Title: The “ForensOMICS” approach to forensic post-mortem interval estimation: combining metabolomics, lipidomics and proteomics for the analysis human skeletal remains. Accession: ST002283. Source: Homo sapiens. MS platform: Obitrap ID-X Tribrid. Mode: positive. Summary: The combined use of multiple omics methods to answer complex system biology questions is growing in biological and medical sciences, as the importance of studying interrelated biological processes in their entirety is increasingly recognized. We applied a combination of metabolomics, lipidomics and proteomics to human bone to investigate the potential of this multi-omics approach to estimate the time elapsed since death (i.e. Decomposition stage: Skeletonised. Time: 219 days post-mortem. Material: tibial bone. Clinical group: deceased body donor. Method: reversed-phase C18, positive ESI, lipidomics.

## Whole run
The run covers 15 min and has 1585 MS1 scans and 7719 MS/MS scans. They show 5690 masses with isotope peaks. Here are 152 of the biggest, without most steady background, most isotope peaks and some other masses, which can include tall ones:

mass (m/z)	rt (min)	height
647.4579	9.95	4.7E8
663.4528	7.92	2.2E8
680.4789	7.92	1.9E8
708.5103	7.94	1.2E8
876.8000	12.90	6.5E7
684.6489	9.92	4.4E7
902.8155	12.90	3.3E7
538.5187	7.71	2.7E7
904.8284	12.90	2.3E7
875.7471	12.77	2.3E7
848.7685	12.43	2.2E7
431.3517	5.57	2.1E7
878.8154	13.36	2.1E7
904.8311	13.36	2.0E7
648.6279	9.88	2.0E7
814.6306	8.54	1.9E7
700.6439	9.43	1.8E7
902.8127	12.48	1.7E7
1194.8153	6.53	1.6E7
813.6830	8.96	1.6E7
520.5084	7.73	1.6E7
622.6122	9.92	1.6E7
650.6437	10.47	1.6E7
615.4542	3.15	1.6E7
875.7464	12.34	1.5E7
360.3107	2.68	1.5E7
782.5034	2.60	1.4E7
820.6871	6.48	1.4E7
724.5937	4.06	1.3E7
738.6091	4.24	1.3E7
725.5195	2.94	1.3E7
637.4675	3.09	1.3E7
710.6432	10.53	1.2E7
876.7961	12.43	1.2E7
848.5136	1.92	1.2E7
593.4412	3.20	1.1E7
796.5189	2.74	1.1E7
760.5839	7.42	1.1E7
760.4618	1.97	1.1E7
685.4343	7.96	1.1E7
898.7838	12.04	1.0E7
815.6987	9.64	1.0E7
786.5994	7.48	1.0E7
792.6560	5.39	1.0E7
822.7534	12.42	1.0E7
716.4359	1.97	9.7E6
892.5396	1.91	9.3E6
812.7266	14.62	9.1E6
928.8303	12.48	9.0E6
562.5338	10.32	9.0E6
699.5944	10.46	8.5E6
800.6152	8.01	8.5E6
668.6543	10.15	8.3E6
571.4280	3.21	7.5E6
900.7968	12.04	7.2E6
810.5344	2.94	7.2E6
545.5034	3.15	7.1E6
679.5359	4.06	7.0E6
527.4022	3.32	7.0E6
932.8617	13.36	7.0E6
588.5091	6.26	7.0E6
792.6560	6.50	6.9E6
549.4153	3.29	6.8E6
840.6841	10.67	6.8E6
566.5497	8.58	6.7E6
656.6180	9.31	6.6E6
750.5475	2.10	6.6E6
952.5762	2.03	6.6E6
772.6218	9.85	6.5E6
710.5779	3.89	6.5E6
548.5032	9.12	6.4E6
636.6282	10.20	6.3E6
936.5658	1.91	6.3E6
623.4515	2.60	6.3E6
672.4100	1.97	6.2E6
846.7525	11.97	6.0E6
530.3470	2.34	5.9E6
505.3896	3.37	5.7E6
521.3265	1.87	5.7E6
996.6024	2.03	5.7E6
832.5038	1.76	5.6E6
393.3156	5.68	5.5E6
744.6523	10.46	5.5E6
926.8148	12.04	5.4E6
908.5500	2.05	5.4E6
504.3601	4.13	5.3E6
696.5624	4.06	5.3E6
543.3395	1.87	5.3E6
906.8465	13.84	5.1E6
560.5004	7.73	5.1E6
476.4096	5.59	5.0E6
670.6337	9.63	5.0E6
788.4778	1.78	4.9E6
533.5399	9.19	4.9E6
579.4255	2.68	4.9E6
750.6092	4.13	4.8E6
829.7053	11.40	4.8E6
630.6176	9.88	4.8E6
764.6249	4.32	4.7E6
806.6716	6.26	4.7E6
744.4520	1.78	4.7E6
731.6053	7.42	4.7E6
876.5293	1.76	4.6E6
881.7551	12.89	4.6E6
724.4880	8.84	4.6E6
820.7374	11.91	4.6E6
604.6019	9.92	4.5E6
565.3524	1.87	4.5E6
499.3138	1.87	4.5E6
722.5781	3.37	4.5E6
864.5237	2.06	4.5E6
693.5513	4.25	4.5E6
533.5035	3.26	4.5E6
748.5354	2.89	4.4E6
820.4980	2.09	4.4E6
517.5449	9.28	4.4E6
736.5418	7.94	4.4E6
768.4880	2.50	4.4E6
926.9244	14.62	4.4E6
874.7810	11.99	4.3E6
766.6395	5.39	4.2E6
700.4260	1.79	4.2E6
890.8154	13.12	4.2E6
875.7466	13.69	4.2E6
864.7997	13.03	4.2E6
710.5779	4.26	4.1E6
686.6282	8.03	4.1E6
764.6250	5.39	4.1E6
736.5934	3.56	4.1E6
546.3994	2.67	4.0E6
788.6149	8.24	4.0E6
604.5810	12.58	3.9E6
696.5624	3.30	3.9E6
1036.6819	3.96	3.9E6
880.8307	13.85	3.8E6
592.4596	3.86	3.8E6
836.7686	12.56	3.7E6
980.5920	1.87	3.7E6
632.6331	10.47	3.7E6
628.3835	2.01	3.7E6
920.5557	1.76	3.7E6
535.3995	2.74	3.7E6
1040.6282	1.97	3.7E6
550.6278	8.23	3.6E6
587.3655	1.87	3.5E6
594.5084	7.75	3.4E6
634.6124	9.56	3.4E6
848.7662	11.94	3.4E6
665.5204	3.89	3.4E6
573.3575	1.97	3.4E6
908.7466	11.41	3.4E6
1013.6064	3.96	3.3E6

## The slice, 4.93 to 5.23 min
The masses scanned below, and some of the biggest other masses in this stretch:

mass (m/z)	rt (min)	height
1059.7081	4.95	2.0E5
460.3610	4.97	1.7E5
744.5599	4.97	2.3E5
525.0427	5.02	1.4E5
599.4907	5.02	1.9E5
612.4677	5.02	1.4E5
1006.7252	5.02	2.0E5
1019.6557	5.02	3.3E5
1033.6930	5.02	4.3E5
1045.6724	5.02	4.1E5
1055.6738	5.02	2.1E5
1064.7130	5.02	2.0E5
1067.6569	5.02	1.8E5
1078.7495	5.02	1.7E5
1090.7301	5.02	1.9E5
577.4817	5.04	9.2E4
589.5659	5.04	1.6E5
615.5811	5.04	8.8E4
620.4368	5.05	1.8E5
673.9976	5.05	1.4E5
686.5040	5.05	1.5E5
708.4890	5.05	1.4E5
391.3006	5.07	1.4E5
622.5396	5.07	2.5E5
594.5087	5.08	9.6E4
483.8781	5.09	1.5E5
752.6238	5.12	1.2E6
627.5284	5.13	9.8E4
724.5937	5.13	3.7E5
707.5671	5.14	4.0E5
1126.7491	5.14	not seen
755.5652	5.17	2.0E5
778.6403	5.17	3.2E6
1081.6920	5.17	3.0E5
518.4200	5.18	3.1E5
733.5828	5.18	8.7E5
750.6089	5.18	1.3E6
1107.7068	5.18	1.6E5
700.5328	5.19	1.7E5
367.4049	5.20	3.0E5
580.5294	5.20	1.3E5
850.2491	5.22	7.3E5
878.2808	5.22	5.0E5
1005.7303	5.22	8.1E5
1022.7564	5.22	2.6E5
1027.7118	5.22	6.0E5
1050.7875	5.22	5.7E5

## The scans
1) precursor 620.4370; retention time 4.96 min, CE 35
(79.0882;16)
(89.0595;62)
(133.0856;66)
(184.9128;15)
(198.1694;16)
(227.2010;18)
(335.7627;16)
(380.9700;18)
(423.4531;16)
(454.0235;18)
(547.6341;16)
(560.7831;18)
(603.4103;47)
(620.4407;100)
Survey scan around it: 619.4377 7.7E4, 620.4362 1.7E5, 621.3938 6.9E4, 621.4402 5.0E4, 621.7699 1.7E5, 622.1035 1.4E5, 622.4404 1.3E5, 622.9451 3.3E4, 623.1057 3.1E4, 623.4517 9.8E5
Neutral losses: NH3 to 603.4103. By mass alone: 89.0595 C4H9O2+. Possible markers: 89.0595 (polyethylene glycol unit).

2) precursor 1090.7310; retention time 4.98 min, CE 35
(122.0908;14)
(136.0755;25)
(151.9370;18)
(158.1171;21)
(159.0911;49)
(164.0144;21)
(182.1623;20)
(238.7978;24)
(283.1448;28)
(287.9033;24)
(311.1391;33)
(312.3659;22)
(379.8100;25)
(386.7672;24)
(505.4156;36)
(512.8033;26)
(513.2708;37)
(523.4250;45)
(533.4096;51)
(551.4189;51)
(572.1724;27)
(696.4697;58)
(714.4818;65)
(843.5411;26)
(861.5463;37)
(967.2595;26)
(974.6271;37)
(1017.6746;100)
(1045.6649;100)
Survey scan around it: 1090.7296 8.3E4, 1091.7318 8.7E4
By mass alone: 159.0911 C10H11N2+, 158.1171 C8H16NO2+, 136.0755 C8H10NO+. Possible markers: 159.0911 (tryptophan immonium), 136.0755 (tyrosine immonium).

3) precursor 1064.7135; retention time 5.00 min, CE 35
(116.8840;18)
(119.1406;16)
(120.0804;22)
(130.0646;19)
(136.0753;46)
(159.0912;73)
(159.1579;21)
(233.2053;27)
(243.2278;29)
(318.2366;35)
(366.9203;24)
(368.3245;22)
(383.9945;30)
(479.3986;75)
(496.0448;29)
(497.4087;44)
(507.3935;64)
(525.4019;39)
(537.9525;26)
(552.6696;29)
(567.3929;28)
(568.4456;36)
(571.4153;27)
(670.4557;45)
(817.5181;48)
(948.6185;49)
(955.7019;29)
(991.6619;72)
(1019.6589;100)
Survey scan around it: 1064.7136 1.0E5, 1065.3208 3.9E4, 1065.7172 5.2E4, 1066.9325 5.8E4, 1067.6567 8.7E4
By mass alone: 159.0912 C10H11N2+, 136.0753 C8H10NO+, 130.0646 C9H8N+, 120.0804 C8H10N+. Possible markers: 159.0912 (tryptophan immonium), 136.0753 (tyrosine immonium), 130.0646 (indole methylene).

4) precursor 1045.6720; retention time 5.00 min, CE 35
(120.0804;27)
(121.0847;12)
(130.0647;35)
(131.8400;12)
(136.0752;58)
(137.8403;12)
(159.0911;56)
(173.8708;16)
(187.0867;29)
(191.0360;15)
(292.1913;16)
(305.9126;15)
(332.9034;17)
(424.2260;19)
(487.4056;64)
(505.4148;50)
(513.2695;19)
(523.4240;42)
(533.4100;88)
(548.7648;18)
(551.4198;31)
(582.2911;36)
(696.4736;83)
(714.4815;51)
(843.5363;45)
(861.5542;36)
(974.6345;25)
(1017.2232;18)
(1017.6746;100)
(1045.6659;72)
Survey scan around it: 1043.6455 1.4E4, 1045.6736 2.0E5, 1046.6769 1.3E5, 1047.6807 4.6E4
Neutral losses: CO to 1017.6746. By mass alone: 159.0911 C10H11N2+, 136.0752 C8H10NO+, 130.0647 C9H8N+, 120.0804 C8H10N+. Possible markers: 159.0911 (tryptophan immonium), 136.0752 (tyrosine immonium), 130.0647 (indole methylene).

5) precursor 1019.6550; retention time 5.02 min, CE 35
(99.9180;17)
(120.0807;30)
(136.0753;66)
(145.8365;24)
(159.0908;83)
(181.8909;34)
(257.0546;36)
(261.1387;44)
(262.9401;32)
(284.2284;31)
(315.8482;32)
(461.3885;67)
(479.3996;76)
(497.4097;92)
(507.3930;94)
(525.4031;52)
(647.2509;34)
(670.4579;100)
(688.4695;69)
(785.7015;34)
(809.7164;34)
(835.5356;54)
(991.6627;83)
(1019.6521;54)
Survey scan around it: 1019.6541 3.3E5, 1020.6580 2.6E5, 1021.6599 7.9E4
By mass alone: 159.0908 C10H11N2+, 136.0753 C8H10NO+, 120.0807 C8H10N+. Possible markers: 159.0908 (tryptophan immonium), 136.0753 (tyrosine immonium), 120.0807 (phenylalanine immonium).

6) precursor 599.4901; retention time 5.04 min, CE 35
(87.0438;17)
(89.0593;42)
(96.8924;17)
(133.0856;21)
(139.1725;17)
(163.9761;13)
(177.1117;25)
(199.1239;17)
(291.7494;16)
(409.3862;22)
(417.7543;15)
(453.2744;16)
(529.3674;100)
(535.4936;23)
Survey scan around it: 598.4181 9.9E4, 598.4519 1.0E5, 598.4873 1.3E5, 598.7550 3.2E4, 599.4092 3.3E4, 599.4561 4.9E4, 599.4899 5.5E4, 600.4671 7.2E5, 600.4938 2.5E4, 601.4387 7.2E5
By mass alone: 89.0593 C4H9O2+, 87.0438 C4H7O2+. Possible markers: 89.0593 (polyethylene glycol unit). The spectrum may be mixed.

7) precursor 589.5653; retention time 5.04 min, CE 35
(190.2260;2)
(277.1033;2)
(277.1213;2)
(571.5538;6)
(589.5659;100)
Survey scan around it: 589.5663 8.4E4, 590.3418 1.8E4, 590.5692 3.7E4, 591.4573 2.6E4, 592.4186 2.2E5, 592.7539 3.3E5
Neutral losses: H2O to 571.5538. Tentative composition C38H73N2O2+.

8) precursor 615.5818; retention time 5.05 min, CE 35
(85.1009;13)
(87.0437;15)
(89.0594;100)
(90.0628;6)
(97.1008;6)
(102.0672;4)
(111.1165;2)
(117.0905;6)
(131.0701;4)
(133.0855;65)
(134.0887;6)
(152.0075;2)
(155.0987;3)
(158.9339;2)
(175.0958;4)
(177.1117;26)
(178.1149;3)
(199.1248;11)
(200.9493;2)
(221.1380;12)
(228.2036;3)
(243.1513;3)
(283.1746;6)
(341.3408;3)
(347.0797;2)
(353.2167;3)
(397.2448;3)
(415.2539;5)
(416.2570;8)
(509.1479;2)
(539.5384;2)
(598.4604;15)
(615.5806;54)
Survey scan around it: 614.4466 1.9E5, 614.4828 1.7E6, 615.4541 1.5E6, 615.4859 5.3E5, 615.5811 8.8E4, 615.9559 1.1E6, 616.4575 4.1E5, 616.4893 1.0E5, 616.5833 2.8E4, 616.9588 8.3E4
By mass alone: 117.0905 C6H13O2+, 97.1008 C7H13+, 89.0594 C4H9O2+, 87.0437 C4H7O2+, 85.1009 C6H13+. Possible markers: 89.0594 (polyethylene glycol unit). The spectrum may be mixed.

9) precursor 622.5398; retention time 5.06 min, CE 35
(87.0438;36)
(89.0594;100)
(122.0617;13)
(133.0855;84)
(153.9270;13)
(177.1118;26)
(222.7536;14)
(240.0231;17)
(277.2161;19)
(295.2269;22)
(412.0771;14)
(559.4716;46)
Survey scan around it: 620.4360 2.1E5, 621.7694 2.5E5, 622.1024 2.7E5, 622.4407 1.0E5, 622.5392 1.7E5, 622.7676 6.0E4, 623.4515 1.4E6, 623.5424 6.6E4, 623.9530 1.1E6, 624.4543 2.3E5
By mass alone: 89.0594 C4H9O2+, 87.0438 C4H7O2+. Possible markers: 89.0594 (polyethylene glycol unit). The spectrum may be mixed.

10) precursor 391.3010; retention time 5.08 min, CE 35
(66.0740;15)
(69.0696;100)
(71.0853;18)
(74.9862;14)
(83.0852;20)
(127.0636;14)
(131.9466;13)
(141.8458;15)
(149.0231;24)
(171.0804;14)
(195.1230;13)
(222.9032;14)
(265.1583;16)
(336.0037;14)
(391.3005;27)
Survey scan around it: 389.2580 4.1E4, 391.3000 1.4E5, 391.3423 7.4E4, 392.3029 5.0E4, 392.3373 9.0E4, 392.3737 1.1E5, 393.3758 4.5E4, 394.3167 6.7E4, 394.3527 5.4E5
By mass alone: 83.0852 C6H11+, 71.0853 C5H11+, 69.0696 C5H9+.

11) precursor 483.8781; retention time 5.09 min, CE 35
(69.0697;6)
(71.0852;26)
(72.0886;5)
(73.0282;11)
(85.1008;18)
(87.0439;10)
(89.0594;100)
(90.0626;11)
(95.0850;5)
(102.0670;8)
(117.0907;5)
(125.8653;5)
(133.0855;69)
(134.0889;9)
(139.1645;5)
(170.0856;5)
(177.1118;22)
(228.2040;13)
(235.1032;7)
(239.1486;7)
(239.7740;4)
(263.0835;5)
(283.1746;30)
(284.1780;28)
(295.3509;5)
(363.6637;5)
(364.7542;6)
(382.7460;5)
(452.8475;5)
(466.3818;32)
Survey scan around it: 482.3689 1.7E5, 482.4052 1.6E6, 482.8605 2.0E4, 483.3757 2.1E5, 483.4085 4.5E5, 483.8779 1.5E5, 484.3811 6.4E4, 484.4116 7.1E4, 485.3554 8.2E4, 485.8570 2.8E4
By mass alone: 89.0594 C4H9O2+, 87.0439 C4H7O2+, 85.1008 C6H13+, 73.0282 C3H5O2+, 71.0852 C5H11+. Possible markers: 89.0594 (polyethylene glycol unit). The spectrum may be mixed.

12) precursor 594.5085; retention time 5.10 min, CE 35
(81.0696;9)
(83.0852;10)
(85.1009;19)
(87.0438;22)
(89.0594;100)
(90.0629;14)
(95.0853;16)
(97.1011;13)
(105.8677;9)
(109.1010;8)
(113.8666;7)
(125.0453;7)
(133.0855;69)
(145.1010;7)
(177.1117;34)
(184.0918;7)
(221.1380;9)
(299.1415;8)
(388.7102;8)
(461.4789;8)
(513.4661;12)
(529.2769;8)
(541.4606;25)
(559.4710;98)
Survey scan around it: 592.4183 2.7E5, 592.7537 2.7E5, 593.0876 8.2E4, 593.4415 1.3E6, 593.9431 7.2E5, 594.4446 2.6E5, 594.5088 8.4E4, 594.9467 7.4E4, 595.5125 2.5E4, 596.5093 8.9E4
Fragment formulas: 559.4710 C36H63O4+, 541.4606 C36H61O3+, 87.0438 C4H7O2+, 85.1009 C6H13+. C36H68NO5+; most likely C36H64O5 as [M+NH4]+. No structure assigned. Estimated probability 0.91.

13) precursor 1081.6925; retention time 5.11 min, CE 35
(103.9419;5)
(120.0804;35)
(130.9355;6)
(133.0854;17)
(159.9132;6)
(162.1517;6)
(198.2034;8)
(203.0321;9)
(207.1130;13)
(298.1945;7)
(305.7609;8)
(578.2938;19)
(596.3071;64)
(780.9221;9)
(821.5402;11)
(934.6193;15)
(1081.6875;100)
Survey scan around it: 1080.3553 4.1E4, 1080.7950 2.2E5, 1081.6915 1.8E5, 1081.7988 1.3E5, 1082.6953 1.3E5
By mass alone: 120.0804 C8H10N+. Possible markers: 120.0804 (phenylalanine immonium).

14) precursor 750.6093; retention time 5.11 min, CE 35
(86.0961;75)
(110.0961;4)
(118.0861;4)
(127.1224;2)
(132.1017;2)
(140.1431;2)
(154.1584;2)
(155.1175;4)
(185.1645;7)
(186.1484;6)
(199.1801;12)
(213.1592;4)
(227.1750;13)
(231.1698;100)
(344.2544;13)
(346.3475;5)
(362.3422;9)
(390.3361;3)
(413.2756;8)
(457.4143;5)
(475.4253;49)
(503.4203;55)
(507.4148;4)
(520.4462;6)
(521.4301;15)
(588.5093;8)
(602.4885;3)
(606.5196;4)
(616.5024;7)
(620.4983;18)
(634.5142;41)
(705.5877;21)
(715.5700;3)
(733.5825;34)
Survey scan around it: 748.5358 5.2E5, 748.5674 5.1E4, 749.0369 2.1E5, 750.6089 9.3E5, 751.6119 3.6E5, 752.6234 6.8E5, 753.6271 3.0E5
Neutral losses: NH3 to 733.5825, CH3NO to 705.5877. By mass alone: 86.0961 C5H12N+. Possible markers: 86.0961 (leucine or isoleucine immonium).

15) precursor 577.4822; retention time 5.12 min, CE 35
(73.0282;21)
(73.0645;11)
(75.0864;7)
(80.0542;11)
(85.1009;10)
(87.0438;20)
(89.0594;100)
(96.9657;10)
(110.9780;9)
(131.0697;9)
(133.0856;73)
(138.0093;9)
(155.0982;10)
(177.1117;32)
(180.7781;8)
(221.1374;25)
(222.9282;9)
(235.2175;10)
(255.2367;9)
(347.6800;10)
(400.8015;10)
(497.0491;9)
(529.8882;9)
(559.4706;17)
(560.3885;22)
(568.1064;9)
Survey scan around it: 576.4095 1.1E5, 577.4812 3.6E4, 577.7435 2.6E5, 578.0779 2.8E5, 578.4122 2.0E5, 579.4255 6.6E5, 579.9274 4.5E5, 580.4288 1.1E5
Appears at about the same time as scan 12, and the two masses fit one molecule, C36H64O5, as [M+NH4]+ there and [M+H]+ here. The ion is then C36H65O5+.

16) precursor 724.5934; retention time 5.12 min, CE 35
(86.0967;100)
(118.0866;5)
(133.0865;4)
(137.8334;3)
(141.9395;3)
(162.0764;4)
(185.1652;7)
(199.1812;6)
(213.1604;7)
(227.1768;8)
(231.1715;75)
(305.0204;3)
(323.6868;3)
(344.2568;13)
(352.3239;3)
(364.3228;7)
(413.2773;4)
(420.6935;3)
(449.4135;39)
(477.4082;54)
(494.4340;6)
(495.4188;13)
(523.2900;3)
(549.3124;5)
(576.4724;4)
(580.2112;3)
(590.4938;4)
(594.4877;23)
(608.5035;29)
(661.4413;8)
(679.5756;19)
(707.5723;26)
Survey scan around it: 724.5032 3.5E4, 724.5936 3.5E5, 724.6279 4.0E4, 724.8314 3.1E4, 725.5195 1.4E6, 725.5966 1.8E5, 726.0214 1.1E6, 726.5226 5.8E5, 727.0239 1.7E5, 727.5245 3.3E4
Assigned ions: 344.2568 C22H34NO2+, 185.1652 C10H21N2O+, 86.0967 C5H12N+. C40H78N5O6+; most likely C40H74N4O6 as [M+NH4]+. No structure assigned. Estimated probability 0.80.
Possible structures for C40H74N4O6 [M+NH4]+ (probability):
CC(C)CCCCCCCCCCCC1CC(=O)NC(CC(C)C)C(=O)NC(CC(C)C)C(=O)NC(CC(C)C)C(=O)NC(C(C)C)C(=O)O1 (in silico), p=7%
CCCCCCCCCCCCCCC1CC(=O)NC(CC(C)C)C(=O)NC(CC(C)C)C(=O)NC(CC(C)C)C(=O)NC(C(C)C)C(=O)O1 (in silico), p=3%
none of these, p=90%

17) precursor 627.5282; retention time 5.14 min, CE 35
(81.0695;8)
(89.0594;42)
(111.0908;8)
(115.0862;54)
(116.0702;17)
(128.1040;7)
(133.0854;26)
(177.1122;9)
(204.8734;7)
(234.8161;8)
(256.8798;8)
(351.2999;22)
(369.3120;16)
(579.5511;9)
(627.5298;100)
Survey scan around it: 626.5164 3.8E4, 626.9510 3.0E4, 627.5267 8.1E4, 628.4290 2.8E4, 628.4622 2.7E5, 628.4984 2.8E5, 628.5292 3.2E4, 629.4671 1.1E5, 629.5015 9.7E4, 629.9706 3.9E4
By mass alone: 116.0702 C5H10NO2+, 115.0862 C5H11N2O+, 111.0908 C6H11N2+, 89.0594 C4H9O2+, 81.0695 C6H9+. Possible markers: 89.0594 (polyethylene glycol unit).

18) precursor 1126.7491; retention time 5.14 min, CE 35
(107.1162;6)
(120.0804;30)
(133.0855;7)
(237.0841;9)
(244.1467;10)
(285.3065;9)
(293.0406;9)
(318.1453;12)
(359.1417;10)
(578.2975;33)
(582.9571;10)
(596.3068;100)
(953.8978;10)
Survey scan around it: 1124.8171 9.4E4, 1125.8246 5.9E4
By mass alone: 120.0804 C8H10N+. Possible markers: 120.0804 (phenylalanine immonium).

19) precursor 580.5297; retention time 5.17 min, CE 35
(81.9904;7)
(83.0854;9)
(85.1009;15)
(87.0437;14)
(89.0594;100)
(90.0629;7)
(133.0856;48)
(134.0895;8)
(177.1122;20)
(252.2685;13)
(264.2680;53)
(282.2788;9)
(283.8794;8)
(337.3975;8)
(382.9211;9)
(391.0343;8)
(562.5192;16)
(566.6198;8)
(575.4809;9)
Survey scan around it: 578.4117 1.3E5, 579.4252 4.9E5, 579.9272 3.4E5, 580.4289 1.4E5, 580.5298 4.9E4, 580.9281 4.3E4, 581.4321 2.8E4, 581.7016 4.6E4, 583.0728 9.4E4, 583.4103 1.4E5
Tentative composition C36H70NO4+. This ion alone may not settle the call. Estimated probability 0.53. The spectrum may be mixed.

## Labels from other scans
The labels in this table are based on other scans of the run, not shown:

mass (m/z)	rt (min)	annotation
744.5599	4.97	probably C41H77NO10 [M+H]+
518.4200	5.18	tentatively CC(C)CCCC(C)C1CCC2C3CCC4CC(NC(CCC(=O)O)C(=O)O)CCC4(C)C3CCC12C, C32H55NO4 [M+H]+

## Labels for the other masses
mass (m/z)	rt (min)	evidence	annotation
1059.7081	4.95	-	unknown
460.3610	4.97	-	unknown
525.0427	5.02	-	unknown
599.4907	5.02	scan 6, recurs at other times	unknown (perhaps background, or a peak's tail)
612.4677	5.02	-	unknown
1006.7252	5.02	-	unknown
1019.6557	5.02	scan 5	unknown
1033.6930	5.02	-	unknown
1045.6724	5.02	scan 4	unknown
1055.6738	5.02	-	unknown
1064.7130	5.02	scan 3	unknown
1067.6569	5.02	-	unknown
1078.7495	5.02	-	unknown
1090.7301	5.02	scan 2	unknown
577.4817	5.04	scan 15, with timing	probably [M+H]+ of the molecule that gives 594.5087 (C36H64O5)
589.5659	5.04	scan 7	tentatively C38H73N2O2+
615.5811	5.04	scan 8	unknown
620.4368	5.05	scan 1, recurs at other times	unknown (perhaps background, or a peak's tail)
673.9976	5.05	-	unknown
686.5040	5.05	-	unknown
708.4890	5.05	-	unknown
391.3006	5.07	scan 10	unknown
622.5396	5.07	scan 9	unknown
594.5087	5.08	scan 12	probably C36H64O5 [M+NH4]+
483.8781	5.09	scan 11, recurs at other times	unknown (perhaps background, or a peak's tail)
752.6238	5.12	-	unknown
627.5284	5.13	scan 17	unknown
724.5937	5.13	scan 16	probably C40H74N4O6 [M+NH4]+
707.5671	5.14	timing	probably [M+H]+ of the molecule that gives 724.5937 (C40H74N4O6)
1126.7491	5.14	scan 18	unknown
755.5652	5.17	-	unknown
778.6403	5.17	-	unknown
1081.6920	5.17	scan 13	unknown
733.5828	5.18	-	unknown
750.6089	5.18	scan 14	unknown
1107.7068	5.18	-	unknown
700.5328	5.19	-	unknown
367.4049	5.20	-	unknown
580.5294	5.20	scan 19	tentatively C36H70NO4+ (the spectrum may be mixed)
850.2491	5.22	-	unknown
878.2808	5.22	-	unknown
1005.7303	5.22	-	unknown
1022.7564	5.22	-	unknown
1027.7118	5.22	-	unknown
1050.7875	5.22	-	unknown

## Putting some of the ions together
- At 5.08 min, 2 masses probably come from one molecule, C36H64O5: 594.5087 [M+NH4]+ and 577.4817 [M+H]+.
- At 5.13 min, 2 masses probably come from one molecule, C40H74N4O6: 724.5937 [M+NH4]+ and 707.5671 [M+H]+.